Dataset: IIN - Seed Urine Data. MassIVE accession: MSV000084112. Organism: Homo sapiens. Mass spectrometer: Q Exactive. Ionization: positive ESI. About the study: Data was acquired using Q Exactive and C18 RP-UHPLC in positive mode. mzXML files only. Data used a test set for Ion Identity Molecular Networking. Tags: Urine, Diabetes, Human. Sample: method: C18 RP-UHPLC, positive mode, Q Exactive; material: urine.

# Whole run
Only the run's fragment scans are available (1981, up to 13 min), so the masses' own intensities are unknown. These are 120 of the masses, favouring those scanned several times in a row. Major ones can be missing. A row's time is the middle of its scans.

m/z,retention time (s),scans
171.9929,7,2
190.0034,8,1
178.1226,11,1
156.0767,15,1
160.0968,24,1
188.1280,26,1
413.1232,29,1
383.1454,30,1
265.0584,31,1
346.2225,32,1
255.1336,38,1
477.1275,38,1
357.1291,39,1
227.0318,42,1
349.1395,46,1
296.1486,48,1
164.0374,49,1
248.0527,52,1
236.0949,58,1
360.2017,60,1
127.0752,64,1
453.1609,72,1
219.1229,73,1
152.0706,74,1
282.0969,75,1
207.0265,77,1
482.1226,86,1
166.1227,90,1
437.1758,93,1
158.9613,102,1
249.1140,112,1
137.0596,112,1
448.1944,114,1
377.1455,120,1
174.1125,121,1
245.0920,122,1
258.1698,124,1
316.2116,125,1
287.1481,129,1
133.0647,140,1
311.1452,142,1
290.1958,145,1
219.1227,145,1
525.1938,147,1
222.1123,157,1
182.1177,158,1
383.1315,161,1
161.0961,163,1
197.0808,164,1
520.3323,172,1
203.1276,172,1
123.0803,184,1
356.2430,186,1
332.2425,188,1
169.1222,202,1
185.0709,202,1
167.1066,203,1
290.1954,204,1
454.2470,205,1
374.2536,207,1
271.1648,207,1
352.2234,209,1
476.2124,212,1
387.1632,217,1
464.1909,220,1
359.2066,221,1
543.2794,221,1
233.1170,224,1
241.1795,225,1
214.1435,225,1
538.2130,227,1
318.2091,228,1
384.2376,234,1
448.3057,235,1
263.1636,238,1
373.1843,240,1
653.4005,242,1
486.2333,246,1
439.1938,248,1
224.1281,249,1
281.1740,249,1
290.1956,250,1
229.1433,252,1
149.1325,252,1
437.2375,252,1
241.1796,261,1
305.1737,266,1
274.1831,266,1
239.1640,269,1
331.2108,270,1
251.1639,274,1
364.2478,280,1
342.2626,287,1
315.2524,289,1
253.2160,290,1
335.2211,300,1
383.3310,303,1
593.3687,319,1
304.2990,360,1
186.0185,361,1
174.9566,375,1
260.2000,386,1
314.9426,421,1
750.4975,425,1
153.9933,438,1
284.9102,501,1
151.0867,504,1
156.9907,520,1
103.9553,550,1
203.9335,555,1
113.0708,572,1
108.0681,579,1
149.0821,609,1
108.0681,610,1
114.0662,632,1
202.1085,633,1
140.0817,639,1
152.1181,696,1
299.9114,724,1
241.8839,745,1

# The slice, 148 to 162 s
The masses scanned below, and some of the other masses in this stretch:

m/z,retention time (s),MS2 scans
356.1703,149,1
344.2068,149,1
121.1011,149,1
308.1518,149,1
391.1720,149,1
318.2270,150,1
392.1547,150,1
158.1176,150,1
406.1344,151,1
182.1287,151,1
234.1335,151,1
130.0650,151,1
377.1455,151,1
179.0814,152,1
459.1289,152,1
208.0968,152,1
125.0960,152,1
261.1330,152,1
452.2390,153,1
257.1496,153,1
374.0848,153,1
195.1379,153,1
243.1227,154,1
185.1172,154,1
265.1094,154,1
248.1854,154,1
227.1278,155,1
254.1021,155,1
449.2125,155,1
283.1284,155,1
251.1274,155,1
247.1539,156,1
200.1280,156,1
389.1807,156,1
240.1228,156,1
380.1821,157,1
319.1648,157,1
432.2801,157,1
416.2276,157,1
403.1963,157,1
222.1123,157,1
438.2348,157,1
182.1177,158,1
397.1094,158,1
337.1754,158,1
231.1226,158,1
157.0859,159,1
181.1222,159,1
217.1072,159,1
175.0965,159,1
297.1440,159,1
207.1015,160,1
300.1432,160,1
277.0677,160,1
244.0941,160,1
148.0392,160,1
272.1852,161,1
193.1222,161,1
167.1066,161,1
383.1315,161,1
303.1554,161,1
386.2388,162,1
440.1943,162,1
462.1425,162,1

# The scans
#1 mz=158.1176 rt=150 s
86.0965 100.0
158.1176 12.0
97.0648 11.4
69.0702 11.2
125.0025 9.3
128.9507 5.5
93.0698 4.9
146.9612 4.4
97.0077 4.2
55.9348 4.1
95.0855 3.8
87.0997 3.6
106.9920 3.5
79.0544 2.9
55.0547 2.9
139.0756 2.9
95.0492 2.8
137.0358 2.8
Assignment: Composition C8H16NO2+; not identified further. Estimated probability 0.99.
Structure candidates for C8H15NO2 [M+H]+, most likely first: 4-amino-5-methylheptane-2,3-dione, CCC(C)C(N)C(=O)C(C)=O, p=0.10; other, p=0.90
Peak formulas, by exact mass: 158.1176: precursor; 97.0648: C6H9O+; 93.0698: C7H9+; 86.0965: C5H12N+; 69.0702: C5H9+

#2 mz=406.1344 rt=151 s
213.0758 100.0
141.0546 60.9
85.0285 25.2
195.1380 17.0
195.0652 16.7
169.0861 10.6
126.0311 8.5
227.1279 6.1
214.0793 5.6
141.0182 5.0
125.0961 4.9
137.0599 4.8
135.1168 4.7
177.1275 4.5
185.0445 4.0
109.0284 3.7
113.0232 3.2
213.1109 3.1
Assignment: C16H24NO11+; most likely C16H20O11 as [M+NH4]+. No structure assigned. Estimated probability 1.00.
Peak formulas, by exact mass: 227.1279: C12H19O4+; 213.0758: C10H13O5+; 195.1380: C12H19O2+; 195.0652: C10H11O4+; 185.0445: C8H9O5+; 177.1275: C12H17O+; 169.0861: C9H13O3+; 141.0546: C7H9O3+; 141.0182: C6H5O4+; 137.0599: C8H9O2+; 135.1168: C10H15+; 125.0961: C8H13O+; 85.0285: C4H5O2+

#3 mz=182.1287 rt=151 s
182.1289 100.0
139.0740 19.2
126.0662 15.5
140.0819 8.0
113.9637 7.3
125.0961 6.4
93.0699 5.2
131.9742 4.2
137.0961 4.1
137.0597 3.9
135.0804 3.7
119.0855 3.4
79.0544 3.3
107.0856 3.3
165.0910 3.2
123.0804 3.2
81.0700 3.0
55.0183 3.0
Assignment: C9H16N3O+; most likely C9H15N3O as [M+H]+. No structure assigned. Estimated probability 0.76.
Peak formulas, by exact mass: 182.1289: precursor; 140.0819: C6H10N3O+; 139.0740: C6H9N3O+•; 126.0662: C5H8N3O+; 125.0961: C8H13O+; 123.0804: C8H11O+; 107.0856: C8H11+; 93.0699: C7H9+; 81.0700: C6H9+; 79.0544: C6H7+; 55.0183: C3H3O+

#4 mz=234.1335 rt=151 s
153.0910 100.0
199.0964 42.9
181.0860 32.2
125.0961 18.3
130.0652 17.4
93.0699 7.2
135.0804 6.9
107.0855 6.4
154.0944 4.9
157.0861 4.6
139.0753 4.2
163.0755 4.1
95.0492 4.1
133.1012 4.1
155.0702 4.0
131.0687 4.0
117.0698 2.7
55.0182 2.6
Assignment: C10H20NO5+; most likely C10H16O5 as [M+NH4]+. No structure assigned. Estimated probability 0.95.
Peak formulas, by exact mass: 199.0964: C10H15O4+; 181.0860: C10H13O3+; 163.0755: C10H11O2+; 157.0861: C8H13O3+; 155.0702: C8H11O3+; 153.0910: C9H13O2+; 139.0753: C8H11O2+; 135.0804: C9H11O+; 125.0961: C8H13O+; 107.0855: C8H11+; 95.0492: C6H7O+; 93.0699: C7H9+

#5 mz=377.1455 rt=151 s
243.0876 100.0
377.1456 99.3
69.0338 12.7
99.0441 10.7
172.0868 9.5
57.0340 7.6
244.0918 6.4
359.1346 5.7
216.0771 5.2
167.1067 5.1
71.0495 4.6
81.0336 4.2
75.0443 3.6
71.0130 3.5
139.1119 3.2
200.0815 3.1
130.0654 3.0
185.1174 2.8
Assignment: Level 2: Riboflavin | C17H20N4O6 | [M+H]+ | Cc1cc2nc3c(O)nc(=O)nc-3n(CC(O)C(O)C(O)CO)c2cc1C. Class: Pteridines and derivatives.
Peak formulas, by exact mass: 377.1456: precursor; 359.1346: C17H19N4O5+; 243.0876: C12H11N4O2+; 216.0771: C11H10N3O2+; 200.0815: C11H10N3O+; 172.0868: C10H10N3+; 99.0441: C5H7O2+; 81.0336: C5H5O+; 75.0443: C3H7O2+; 71.0495: C4H7O+; 71.0130: C3H3O2+; 69.0338: C4H5O+; 57.0340: C3H5O+

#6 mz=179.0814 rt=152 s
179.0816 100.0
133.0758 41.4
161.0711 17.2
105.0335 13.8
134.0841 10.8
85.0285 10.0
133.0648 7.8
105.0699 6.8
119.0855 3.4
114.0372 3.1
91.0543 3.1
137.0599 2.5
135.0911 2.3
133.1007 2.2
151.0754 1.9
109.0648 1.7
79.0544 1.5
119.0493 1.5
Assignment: Composition C9H11N2O2+; not identified further. Estimated probability 1.00.
Peak formulas, by exact mass: 179.0816: precursor; 161.0711: C9H9N2O+; 137.0599: C8H9O2+; 135.0911: C8H11N2+; 134.0841: C8H10N2+•; 133.0758: C8H9N2+; 109.0648: C7H9O+; 105.0699: C8H9+; 105.0335: C7H5O+; 91.0543: C7H7+; 85.0285: C4H5O2+

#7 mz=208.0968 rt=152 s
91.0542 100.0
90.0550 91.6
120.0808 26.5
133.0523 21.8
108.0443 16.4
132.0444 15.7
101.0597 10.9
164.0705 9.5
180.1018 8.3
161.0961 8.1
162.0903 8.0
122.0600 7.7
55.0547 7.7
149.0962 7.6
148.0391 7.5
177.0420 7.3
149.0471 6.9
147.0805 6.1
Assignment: C11H14NO3+; most likely C11H13NO3 as [M+H]+. No structure assigned. Estimated probability 0.94.
Structure candidates for C11H13NO3 [M+H]+, most likely first: phenylacetylalanine, CC(NC(=O)Cc1ccccc1)C(=O)O, p=0.20; other, p=0.80
Peak formulas, by exact mass: 180.1018: C10H14NO2+; 164.0705: C9H10NO2+; 149.0962: C10H13O+; 148.0391: C8H6NO2+; 147.0805: C10H11O+; 133.0523: C8H7NO+•; 132.0444: C8H6NO+; 122.0600: C7H8NO+; 120.0808: C8H10N+; 108.0443: C6H6NO+; 101.0597: C5H9O2+; 91.0542: C7H7+; 90.0550: C3H8NO2+; 55.0547: C4H7+

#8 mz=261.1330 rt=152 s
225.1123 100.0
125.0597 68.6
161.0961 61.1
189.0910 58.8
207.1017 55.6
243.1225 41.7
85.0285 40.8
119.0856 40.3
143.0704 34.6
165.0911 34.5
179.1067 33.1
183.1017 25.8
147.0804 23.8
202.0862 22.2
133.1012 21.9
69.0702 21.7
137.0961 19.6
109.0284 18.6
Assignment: C12H21O6+; most likely C12H20O6 as [M+H]+. No structure assigned. Estimated probability 0.98.
Peak formulas, by exact mass: 243.1225: C12H19O5+; 225.1123: C12H17O4+; 207.1017: C12H15O3+; 189.0910: C12H13O2+; 183.1017: C10H15O3+; 179.1067: C11H15O2+; 165.0911: C10H13O2+; 161.0961: C11H13O+; 147.0804: C10H11O+; 143.0704: C7H11O3+; 137.0961: C9H13O+; 133.1012: C10H13+; 125.0597: C7H9O2+; 119.0856: C9H11+; 109.0284: C6H5O2+; 85.0285: C4H5O2+; 69.0702: C5H9+

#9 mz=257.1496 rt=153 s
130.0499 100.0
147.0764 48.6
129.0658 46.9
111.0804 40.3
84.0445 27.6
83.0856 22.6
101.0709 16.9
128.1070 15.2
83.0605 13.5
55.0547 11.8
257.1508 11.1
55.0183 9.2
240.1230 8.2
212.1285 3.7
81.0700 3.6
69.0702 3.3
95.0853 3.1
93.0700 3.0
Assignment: Composition C12H21N2O4+; not identified further. Estimated probability 1.00. Likely class: Carboxylic acids and derivatives.
Peak formulas, by exact mass: 257.1508: precursor; 240.1230: C12H18NO4+; 147.0764: C5H11N2O3+; 130.0499: C5H8NO3+; 129.0658: C5H9N2O2+; 128.1070: C7H14NO+; 111.0804: C7H11O+; 101.0709: C4H9N2O+; 84.0445: C4H6NO+; 83.0856: C6H11+; 83.0605: C4H7N2+; 55.0547: C4H7+; 55.0183: C3H3O+

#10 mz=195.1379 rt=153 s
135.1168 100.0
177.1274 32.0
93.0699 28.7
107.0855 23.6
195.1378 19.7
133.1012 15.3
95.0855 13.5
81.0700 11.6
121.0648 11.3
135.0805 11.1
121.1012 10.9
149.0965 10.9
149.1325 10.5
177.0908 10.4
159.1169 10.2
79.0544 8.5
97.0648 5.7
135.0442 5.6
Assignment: Composition C12H19O2+; not identified further. Estimated probability 1.00. Likely class: Lactones.
Peak formulas, by exact mass: 195.1378: precursor; 177.1274: C12H17O+; 159.1169: C12H15+; 149.1325: C11H17+; 149.0965: C10H13O+; 135.1168: C10H15+; 135.0805: C9H11O+; 133.1012: C10H13+; 121.1012: C9H13+; 121.0648: C8H9O+; 107.0855: C8H11+; 97.0648: C6H9O+; 95.0855: C7H11+; 93.0699: C7H9+; 81.0700: C6H9+; 79.0544: C6H7+

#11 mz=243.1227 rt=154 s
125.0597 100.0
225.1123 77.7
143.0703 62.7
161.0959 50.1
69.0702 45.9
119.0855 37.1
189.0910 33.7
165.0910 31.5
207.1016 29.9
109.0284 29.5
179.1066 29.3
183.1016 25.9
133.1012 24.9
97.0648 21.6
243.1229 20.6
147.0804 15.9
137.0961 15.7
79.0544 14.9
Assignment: Appears at about the same time as scan 8, and together they fit one molecule, C12H20O6, as [M+H]+ there and [M+H-H2O]+ here. That would make the ion C12H19O5+.
Peak formulas, by exact mass: 243.1229: precursor; 225.1123: C12H17O4+; 207.1016: C12H15O3+; 189.0910: C12H13O2+; 183.1016: C10H15O3+; 179.1066: C11H15O2+; 165.0910: C10H13O2+; 161.0959: C11H13O+; 147.0804: C10H11O+; 143.0703: C7H11O3+; 137.0961: C9H13O+; 133.1012: C10H13+; 125.0597: C7H9O2+; 119.0855: C9H11+; 109.0284: C6H5O2+; 97.0648: C6H9O+; 79.0544: C6H7+; 69.0702: C5H9+

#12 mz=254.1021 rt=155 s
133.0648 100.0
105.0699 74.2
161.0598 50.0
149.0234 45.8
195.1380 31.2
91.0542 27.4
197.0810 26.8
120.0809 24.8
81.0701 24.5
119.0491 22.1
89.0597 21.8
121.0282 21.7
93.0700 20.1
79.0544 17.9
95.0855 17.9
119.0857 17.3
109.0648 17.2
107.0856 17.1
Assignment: C12H16NO5+; most likely C12H15NO5 as [M+H]+. No structure assigned. Estimated probability 0.76.
Peak formulas, by exact mass: 197.0810: C10H13O4+; 161.0598: C10H9O2+; 149.0234: C8H5O3+; 133.0648: C9H9O+; 121.0282: C7H5O2+; 120.0809: C8H10N+; 119.0857: C9H11+; 119.0491: C8H7O+; 109.0648: C7H9O+; 107.0856: C8H11+; 105.0699: C8H9+; 95.0855: C7H11+; 93.0700: C7H9+; 91.0542: C7H7+; 89.0597: C4H9O2+; 81.0701: C6H9+; 79.0544: C6H7+

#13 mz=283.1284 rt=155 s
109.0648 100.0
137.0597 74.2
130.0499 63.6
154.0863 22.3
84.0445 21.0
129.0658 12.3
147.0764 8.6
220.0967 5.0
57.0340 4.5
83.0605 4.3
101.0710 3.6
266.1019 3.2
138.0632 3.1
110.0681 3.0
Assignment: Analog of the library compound (CC=CC=CC(=O)NC(CCC(N)=O)C(=O)O); mass difference +42.0106, +C2H2O. 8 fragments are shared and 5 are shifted. That gives C13H18N2O5 ([M+H]+). The scaffold is a hypothesis.
Peak formulas, by exact mass: 266.1019: C13H16NO5+; 154.0863: C8H12NO2+; 147.0764: C5H11N2O3+; 137.0597: C8H9O2+; 130.0499: C5H8NO3+; 129.0658: C5H9N2O2+; 109.0648: C7H9O+; 101.0710: C4H9N2O+; 84.0445: C4H6NO+; 83.0605: C4H7N2+; 57.0340: C3H5O+

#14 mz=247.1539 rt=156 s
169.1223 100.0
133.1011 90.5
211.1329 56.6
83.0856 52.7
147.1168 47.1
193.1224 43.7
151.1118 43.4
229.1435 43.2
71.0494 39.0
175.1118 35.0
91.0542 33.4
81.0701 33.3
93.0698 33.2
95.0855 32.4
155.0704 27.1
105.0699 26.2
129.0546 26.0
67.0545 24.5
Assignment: Formula only (level 4): C12H22O5, [M+H]+.
Peak formulas, by exact mass: 229.1435: C12H21O4+; 211.1329: C12H19O3+; 193.1224: C12H17O2+; 175.1118: C12H15O+; 169.1223: C10H17O2+; 151.1118: C10H15O+; 147.1168: C11H15+; 133.1011: C10H13+; 129.0546: C6H9O3+; 105.0699: C8H9+; 95.0855: C7H11+; 93.0698: C7H9+; 91.0542: C7H7+; 83.0856: C6H11+; 81.0701: C6H9+; 71.0494: C4H7O+; 67.0545: C5H7+

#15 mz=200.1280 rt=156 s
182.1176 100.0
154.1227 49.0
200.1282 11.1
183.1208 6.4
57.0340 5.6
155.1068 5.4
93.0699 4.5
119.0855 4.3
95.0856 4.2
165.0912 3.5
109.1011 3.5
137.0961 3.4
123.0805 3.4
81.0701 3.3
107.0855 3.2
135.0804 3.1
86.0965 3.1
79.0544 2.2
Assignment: Composition C10H18NO3+; not identified further. Estimated probability 1.00.
Peak formulas, by exact mass: 200.1282: precursor; 182.1176: C10H16NO2+; 155.1068: C9H15O2+; 154.1227: C9H16NO+; 119.0855: C9H11+; 95.0856: C7H11+; 93.0699: C7H9+; 57.0340: C3H5O+

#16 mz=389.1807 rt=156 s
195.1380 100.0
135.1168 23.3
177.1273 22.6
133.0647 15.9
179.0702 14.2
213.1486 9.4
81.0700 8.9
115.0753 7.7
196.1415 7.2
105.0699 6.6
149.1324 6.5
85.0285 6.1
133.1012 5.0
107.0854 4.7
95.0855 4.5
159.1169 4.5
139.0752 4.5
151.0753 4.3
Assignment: C18H29O9+; most likely C18H28O9 as [M+H]+. No structure assigned. Estimated probability 0.92.
Peak formulas, by exact mass: 213.1486: C12H21O3+; 195.1380: C12H19O2+; 179.0702: C10H11O3+; 177.1273: C12H17O+; 159.1169: C12H15+; 151.0753: C9H11O2+; 149.1324: C11H17+; 139.0752: C8H11O2+; 135.1168: C10H15+; 133.1012: C10H13+; 133.0647: C9H9O+; 115.0753: C6H11O2+; 107.0854: C8H11+; 105.0699: C8H9+; 95.0855: C7H11+; 85.0285: C4H5O2+; 81.0700: C6H9+

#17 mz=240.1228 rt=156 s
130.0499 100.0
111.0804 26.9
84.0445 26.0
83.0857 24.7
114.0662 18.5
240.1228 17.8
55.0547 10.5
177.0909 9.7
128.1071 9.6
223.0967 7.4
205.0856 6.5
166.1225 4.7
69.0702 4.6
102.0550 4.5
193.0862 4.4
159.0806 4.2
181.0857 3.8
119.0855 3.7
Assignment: Composition C12H18NO4+; not identified further. Estimated probability 1.00. Likely class: Carboxylic acids and derivatives.
Peak formulas, by exact mass: 240.1228: precursor; 223.0967: C12H15O4+; 205.0856: C12H13O3+; 193.0862: C11H13O3+; 177.0909: C11H13O2+; 166.1225: C10H16NO+; 159.0806: C11H11O+; 130.0499: C5H8NO3+; 128.1071: C7H14NO+; 111.0804: C7H11O+; 102.0550: C4H8NO2+; 84.0445: C4H6NO+; 83.0857: C6H11+; 69.0702: C5H9+; 55.0547: C4H7+

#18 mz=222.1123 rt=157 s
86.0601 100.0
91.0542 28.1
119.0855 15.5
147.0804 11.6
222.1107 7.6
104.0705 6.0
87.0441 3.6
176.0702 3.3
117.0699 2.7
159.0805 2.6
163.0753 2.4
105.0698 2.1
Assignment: [M+H]+ of C12H15NO3, probably 4-[(2-phenylacetyl)amino]butanoic acid, O=C(O)CCCNC(=O)Cc1ccccc1. Estimated probability 0.73. Likely class: Carboxylic acids and derivatives.
Structure candidates for C12H15NO3 [M+H]+, most likely first: 4-[(2-phenylacetyl)amino]butanoic acid, O=C(O)CCCNC(=O)Cc1ccccc1, p=0.73; other, p=0.27
Peak formulas, by exact mass: 222.1107: precursor; 147.0804: C10H11O+; 119.0855: C9H11+; 104.0705: C4H10NO2+; 91.0542: C7H7+ benzyl/tropylium; 86.0601: C4H8NO+

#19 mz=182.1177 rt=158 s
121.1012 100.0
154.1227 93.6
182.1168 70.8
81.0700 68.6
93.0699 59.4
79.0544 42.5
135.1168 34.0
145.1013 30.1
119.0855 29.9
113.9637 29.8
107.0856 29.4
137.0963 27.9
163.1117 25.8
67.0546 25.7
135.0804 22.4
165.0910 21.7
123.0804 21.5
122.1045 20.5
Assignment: Composition C10H16NO2+; not identified further. Estimated probability 1.00.
Structure candidates for C10H15NO2 [M+H]+, most likely first: Hexapropymate, C#CCC1(OC(N)=O)CCCCC1, p=0.50; 2-Nitro-p-mentha-1,5-diene, CC1=C([N+](=O)[O-])CC(C(C)C)C=C1, p=0.03; other, p=0.47
Peak formulas, by exact mass: 182.1168: precursor; 165.0910: C10H13O2+; 154.1227: C9H16NO+; 137.0963: C9H13O+; 135.0804: C9H11O+; 123.0804: C8H11O+; 121.1012: C9H13+; 119.0855: C9H11+; 107.0856: C8H11+; 93.0699: C7H9+; 81.0700: C6H9+; 79.0544: C6H7+; 67.0546: C5H7+

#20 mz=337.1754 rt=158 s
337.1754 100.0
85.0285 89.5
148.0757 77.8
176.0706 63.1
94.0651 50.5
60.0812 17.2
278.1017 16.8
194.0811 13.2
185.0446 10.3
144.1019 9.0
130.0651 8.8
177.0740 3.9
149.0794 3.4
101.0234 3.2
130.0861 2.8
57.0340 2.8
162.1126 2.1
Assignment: C17H25N2O5+; most likely C17H24N2O5 as [M+H]+. No structure assigned. Estimated probability 0.90.
Structure candidates for C17H24N2O5 [M+H]+, most likely first: C[N+](C)(C)CC(CC(=O)[O-])OC(=O)CCC(=O)Nc1ccccc1 (in silico), p=0.22; other, p=0.78
Peak formulas, by exact mass: 337.1754: precursor; 278.1017: C14H16NO5+; 194.0811: C10H12NO3+; 185.0446: C8H9O5+; 176.0706: C10H10NO2+; 148.0757: C9H10NO+; 144.1019: C7H14NO2+; 130.0651: C9H8N+; 94.0651: C6H8N+; 85.0285: C4H5O2+; 60.0812: C3H10N+

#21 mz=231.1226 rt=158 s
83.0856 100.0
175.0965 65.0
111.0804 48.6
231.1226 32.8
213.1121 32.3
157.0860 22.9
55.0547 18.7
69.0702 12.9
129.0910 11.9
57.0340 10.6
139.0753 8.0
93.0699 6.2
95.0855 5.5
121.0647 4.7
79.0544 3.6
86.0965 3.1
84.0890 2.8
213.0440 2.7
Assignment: Level 3: related to the [M+H]+ ion of Suberyl glycine, O=C(O)CCCCCCC(O)=NCC(=O)O, with +CH -N (-0.9952 Da). (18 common, 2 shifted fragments) Likely C11H18O5, observed as [M+H]+. Treat the relationship as a lead only.
Peak formulas, by exact mass: 231.1226: precursor; 213.1121: C11H17O4+; 175.0965: C8H15O4+; 157.0860: C8H13O3+; 139.0753: C8H11O2+; 129.0910: C7H13O2+; 121.0647: C8H9O+; 111.0804: C7H11O+; 95.0855: C7H11+; 93.0699: C7H9+; 83.0856: C6H11+; 79.0544: C6H7+; 69.0702: C5H9+; 55.0547: C4H7+

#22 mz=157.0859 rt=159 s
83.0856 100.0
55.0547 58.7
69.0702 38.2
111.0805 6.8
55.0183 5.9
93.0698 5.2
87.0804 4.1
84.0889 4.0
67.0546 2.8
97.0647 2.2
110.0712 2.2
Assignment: Composition C8H13O3+; not identified further. Estimated probability 1.00.
Peak formulas, by exact mass: 111.0805: C7H11O+; 93.0698: C7H9+; 87.0804: C5H11O+; 83.0856: C6H11+; 69.0702: C5H9+; 55.0547: C4H7+; 55.0183: C3H3O+

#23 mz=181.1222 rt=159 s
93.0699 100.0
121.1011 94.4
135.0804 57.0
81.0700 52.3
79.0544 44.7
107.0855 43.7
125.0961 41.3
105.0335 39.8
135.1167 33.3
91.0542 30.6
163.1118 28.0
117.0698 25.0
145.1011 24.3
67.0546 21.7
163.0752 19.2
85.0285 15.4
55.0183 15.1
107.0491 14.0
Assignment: Composition C11H17O2+; not identified further. Estimated probability 1.00.
Peak formulas, by exact mass: 163.1118: C11H15O+; 145.1011: C11H13+; 135.1167: C10H15+; 135.0804: C9H11O+; 125.0961: C8H13O+; 121.1011: C9H13+; 117.0698: C9H9+; 107.0855: C8H11+; 107.0491: C7H7O+; 93.0699: C7H9+; 91.0542: C7H7+; 85.0285: C4H5O2+; 81.0700: C6H9+; 79.0544: C6H7+; 67.0546: C5H7+; 55.0183: C3H3O+

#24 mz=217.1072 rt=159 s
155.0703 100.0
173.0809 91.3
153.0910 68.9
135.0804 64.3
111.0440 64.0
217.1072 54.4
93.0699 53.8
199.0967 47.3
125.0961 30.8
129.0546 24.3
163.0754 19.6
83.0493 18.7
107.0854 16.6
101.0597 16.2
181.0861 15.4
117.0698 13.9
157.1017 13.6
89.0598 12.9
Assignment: Composition C10H17O5+; not identified further. Estimated probability 0.97.
Peak formulas, by exact mass: 217.1072: precursor; 199.0967: C10H15O4+; 181.0861: C10H13O3+; 173.0809: C8H13O4+; 163.0754: C10H11O2+; 155.0703: C8H11O3+; 153.0910: C9H13O2+; 135.0804: C9H11O+; 129.0546: C6H9O3+; 125.0961: C8H13O+; 117.0698: C9H9+; 111.0440: C6H7O2+; 107.0854: C8H11+; 101.0597: C5H9O2+; 93.0699: C7H9+; 89.0598: C4H9O2+; 83.0493: C5H7O+

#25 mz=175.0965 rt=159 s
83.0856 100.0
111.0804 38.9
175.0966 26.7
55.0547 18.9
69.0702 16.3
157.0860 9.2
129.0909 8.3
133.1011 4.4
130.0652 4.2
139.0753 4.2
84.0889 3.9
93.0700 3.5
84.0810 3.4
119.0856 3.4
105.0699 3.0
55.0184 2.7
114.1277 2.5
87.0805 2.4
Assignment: Composition C8H15O4+; not identified further. Estimated probability 1.00. Likely class: Fatty Acyls.
Peak formulas, by exact mass: 175.0966: precursor; 157.0860: C8H13O3+; 139.0753: C8H11O2+; 129.0909: C7H13O2+; 111.0804: C7H11O+; 83.0856: C6H11+; 69.0702: C5H9+; 55.0547: C4H7+

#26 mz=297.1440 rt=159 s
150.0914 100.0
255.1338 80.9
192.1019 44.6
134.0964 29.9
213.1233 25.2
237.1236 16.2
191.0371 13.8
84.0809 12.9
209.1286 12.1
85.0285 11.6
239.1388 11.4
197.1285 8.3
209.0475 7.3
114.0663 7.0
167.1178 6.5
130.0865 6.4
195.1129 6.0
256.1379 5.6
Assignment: C14H21N2O5+; most likely C14H20N2O5 as [M+H]+. No structure assigned. Estimated probability 0.89. Likely class: Carboxylic acids and derivatives.
Peak formulas, by exact mass: 255.1338: C12H19N2O4+; 239.1388: C12H19N2O3+; 237.1236: C12H17N2O3+; 213.1233: C10H17N2O3+; 209.1286: C11H17N2O2+; 197.1285: C10H17N2O2+; 195.1129: C10H15N2O2+; 192.1019: C11H14NO2+; 167.1178: C9H15N2O+; 150.0914: C9H12NO+; 134.0964: C9H12N+; 130.0865: C6H12NO2+; 85.0285: C4H5O2+; 84.0809: C5H10N+

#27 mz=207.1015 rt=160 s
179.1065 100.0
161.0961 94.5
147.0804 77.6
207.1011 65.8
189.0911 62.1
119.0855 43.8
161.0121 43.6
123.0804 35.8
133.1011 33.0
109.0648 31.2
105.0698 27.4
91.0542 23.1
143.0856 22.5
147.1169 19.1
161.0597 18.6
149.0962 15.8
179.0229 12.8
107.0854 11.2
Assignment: Composition C12H15O3+; not identified further. Estimated probability 1.00.
Peak formulas, by exact mass: 207.1011: precursor; 189.0911: C12H13O2+; 179.1065: C11H15O2+; 161.0961: C11H13O+; 161.0597: C10H9O2+; 149.0962: C10H13O+; 147.0804: C10H11O+; 143.0856: C11H11+; 133.1011: C10H13+; 123.0804: C8H11O+; 119.0855: C9H11+; 109.0648: C7H9O+; 107.0854: C8H11+; 105.0698: C8H9+; 91.0542: C7H7+

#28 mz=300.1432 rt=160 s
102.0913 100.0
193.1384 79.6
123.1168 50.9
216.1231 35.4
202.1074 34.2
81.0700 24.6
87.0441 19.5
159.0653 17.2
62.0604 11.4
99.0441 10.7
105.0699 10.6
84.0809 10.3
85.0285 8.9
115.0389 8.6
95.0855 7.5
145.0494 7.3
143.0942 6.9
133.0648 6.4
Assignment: Ion formula probably C14H22NO6+. This ion alone may not settle the call. Estimated probability 0.52.
Peak formulas, by exact mass: 216.1231: C10H18NO4+; 202.1074: C9H16NO4+; 159.0653: C7H11O4+; 145.0494: C6H9O4+; 133.0648: C9H9O+; 123.1168: C9H15+; 115.0389: C5H7O3+; 105.0699: C8H9+; 102.0913: C5H12NO+; 99.0441: C5H7O2+; 95.0855: C7H11+; 87.0441: C4H7O2+; 85.0285: C4H5O2+; 84.0809: C5H10N+; 81.0700: C6H9+; 62.0604: C2H8NO+

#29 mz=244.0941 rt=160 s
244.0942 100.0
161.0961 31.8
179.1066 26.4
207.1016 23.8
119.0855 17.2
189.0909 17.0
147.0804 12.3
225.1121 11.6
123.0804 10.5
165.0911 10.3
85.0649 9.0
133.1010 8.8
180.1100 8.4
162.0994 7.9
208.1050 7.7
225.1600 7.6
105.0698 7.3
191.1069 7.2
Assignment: Comes out with scan 18, and together they fit one molecule, C12H15NO3, as [M+H]+ there and [M+Na]+ here. That would make the ion C12H15NNaO3+.
Peak formulas, by exact mass: 244.0942: precursor; 207.1016: C12H15O3+; 191.1069: C12H15O2+; 189.0909: C12H13O2+; 179.1066: C11H15O2+; 165.0911: C10H13O2+; 161.0961: C11H13O+; 147.0804: C10H11O+; 133.1010: C10H13+; 123.0804: C8H11O+; 119.0855: C9H11+; 105.0698: C8H9+; 85.0649: C5H9O+

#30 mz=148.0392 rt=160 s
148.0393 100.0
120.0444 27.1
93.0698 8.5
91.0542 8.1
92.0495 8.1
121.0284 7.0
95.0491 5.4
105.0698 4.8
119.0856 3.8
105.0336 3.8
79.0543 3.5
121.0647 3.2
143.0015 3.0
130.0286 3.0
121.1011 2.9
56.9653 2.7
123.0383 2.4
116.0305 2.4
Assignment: Composition C8H6NO2+; not identified further. Estimated probability 1.00.
Structure candidates for C8H5NO2 [M+H]+, most likely first: Isatin, O=C1C(O)=Nc2ccccc21, p=0.26; Phthalimide, O=C1N=C(O)c2ccccc21, p=0.09; other, p=0.65
Peak formulas, by exact mass: 148.0393: precursor; 121.0284: C7H5O2+; 120.0444: C7H6NO+; 105.0336: C7H5O+; 92.0495: C6H6N+

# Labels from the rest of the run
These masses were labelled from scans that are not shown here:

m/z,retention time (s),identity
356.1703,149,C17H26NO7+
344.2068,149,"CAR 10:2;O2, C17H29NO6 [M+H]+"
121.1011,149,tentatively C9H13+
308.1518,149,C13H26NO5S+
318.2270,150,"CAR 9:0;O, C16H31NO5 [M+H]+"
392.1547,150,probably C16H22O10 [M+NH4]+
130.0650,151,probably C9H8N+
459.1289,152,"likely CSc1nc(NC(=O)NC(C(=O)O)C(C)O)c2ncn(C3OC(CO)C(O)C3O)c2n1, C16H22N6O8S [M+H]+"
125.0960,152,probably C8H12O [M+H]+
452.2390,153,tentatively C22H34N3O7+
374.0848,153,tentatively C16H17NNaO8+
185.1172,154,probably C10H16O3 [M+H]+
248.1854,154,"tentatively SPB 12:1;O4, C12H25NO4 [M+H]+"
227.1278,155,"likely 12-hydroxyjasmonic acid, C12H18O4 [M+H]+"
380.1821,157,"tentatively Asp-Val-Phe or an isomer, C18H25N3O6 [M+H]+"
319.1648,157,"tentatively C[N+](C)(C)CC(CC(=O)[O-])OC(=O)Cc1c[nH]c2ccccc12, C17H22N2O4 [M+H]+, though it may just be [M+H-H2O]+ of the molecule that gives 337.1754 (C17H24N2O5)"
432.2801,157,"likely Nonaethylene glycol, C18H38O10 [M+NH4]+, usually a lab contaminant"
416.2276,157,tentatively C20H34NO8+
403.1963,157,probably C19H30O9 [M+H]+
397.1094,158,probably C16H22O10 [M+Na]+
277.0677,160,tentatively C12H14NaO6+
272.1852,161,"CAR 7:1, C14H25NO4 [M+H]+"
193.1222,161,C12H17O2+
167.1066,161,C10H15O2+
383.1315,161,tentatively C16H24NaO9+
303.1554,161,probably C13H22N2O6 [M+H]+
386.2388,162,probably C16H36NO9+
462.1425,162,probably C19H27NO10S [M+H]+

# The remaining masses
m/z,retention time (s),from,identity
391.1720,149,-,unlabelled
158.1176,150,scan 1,C8H16NO2+
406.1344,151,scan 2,probably C16H20O11 [M+NH4]+
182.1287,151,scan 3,probably C9H15N3O [M+H]+
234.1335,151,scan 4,probably C10H16O5 [M+NH4]+
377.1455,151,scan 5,"putatively Riboflavin, C17H20N4O6 [M+H]+"
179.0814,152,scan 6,C9H11N2O2+
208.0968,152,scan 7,probably C11H13NO3 [M+H]+
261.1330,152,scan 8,probably C12H20O6 [M+H]+
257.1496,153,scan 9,C12H21N2O4+
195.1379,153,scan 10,C12H19O2+
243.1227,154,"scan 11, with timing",probably [M+H-H2O]+ of the molecule that gives 261.1330 (C12H20O6)
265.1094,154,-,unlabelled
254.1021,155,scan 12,probably C12H15NO5 [M+H]+
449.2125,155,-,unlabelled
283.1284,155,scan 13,probably C13H18N2O5 [M+H]+
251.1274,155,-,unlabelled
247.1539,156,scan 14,probably C12H22O5 [M+H]+
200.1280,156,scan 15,C10H18NO3+
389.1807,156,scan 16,probably C18H28O9 [M+H]+
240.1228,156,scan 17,C12H18NO4+
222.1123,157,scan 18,"likely 4-[(2-phenylacetyl)amino]butanoic acid, C12H15NO3 [M+H]+"
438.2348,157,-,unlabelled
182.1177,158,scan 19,C10H16NO2+
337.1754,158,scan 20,probably C17H24N2O5 [M+H]+
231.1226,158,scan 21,probably C11H18O5 [M+H]+
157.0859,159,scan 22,C8H13O3+
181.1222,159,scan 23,C11H17O2+
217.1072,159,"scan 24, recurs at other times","C10H17O5+ (perhaps background, or a peak's tail)"
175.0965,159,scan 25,C8H15O4+
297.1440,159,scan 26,probably C14H20N2O5 [M+H]+
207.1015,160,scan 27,C12H15O3+
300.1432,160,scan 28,tentatively C14H22NO6+
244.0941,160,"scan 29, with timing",probably [M+Na]+ of the molecule that gives 222.1123 (likely 4-[(2-phenylacetyl)amino]butanoic acid)
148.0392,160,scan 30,C8H6NO2+
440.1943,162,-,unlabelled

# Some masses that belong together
- At 152 s, 2 masses probably come from one molecule, C12H20O6: 261.1330 [M+H]+ and 243.1227 [M+H-H2O]+.
- At 157 s, 2 masses probably come from one molecule, likely 4-[(2-phenylacetyl)amino]butanoic acid (C12H15NO3): 222.1123 [M+H]+ and 244.0941 [M+Na]+.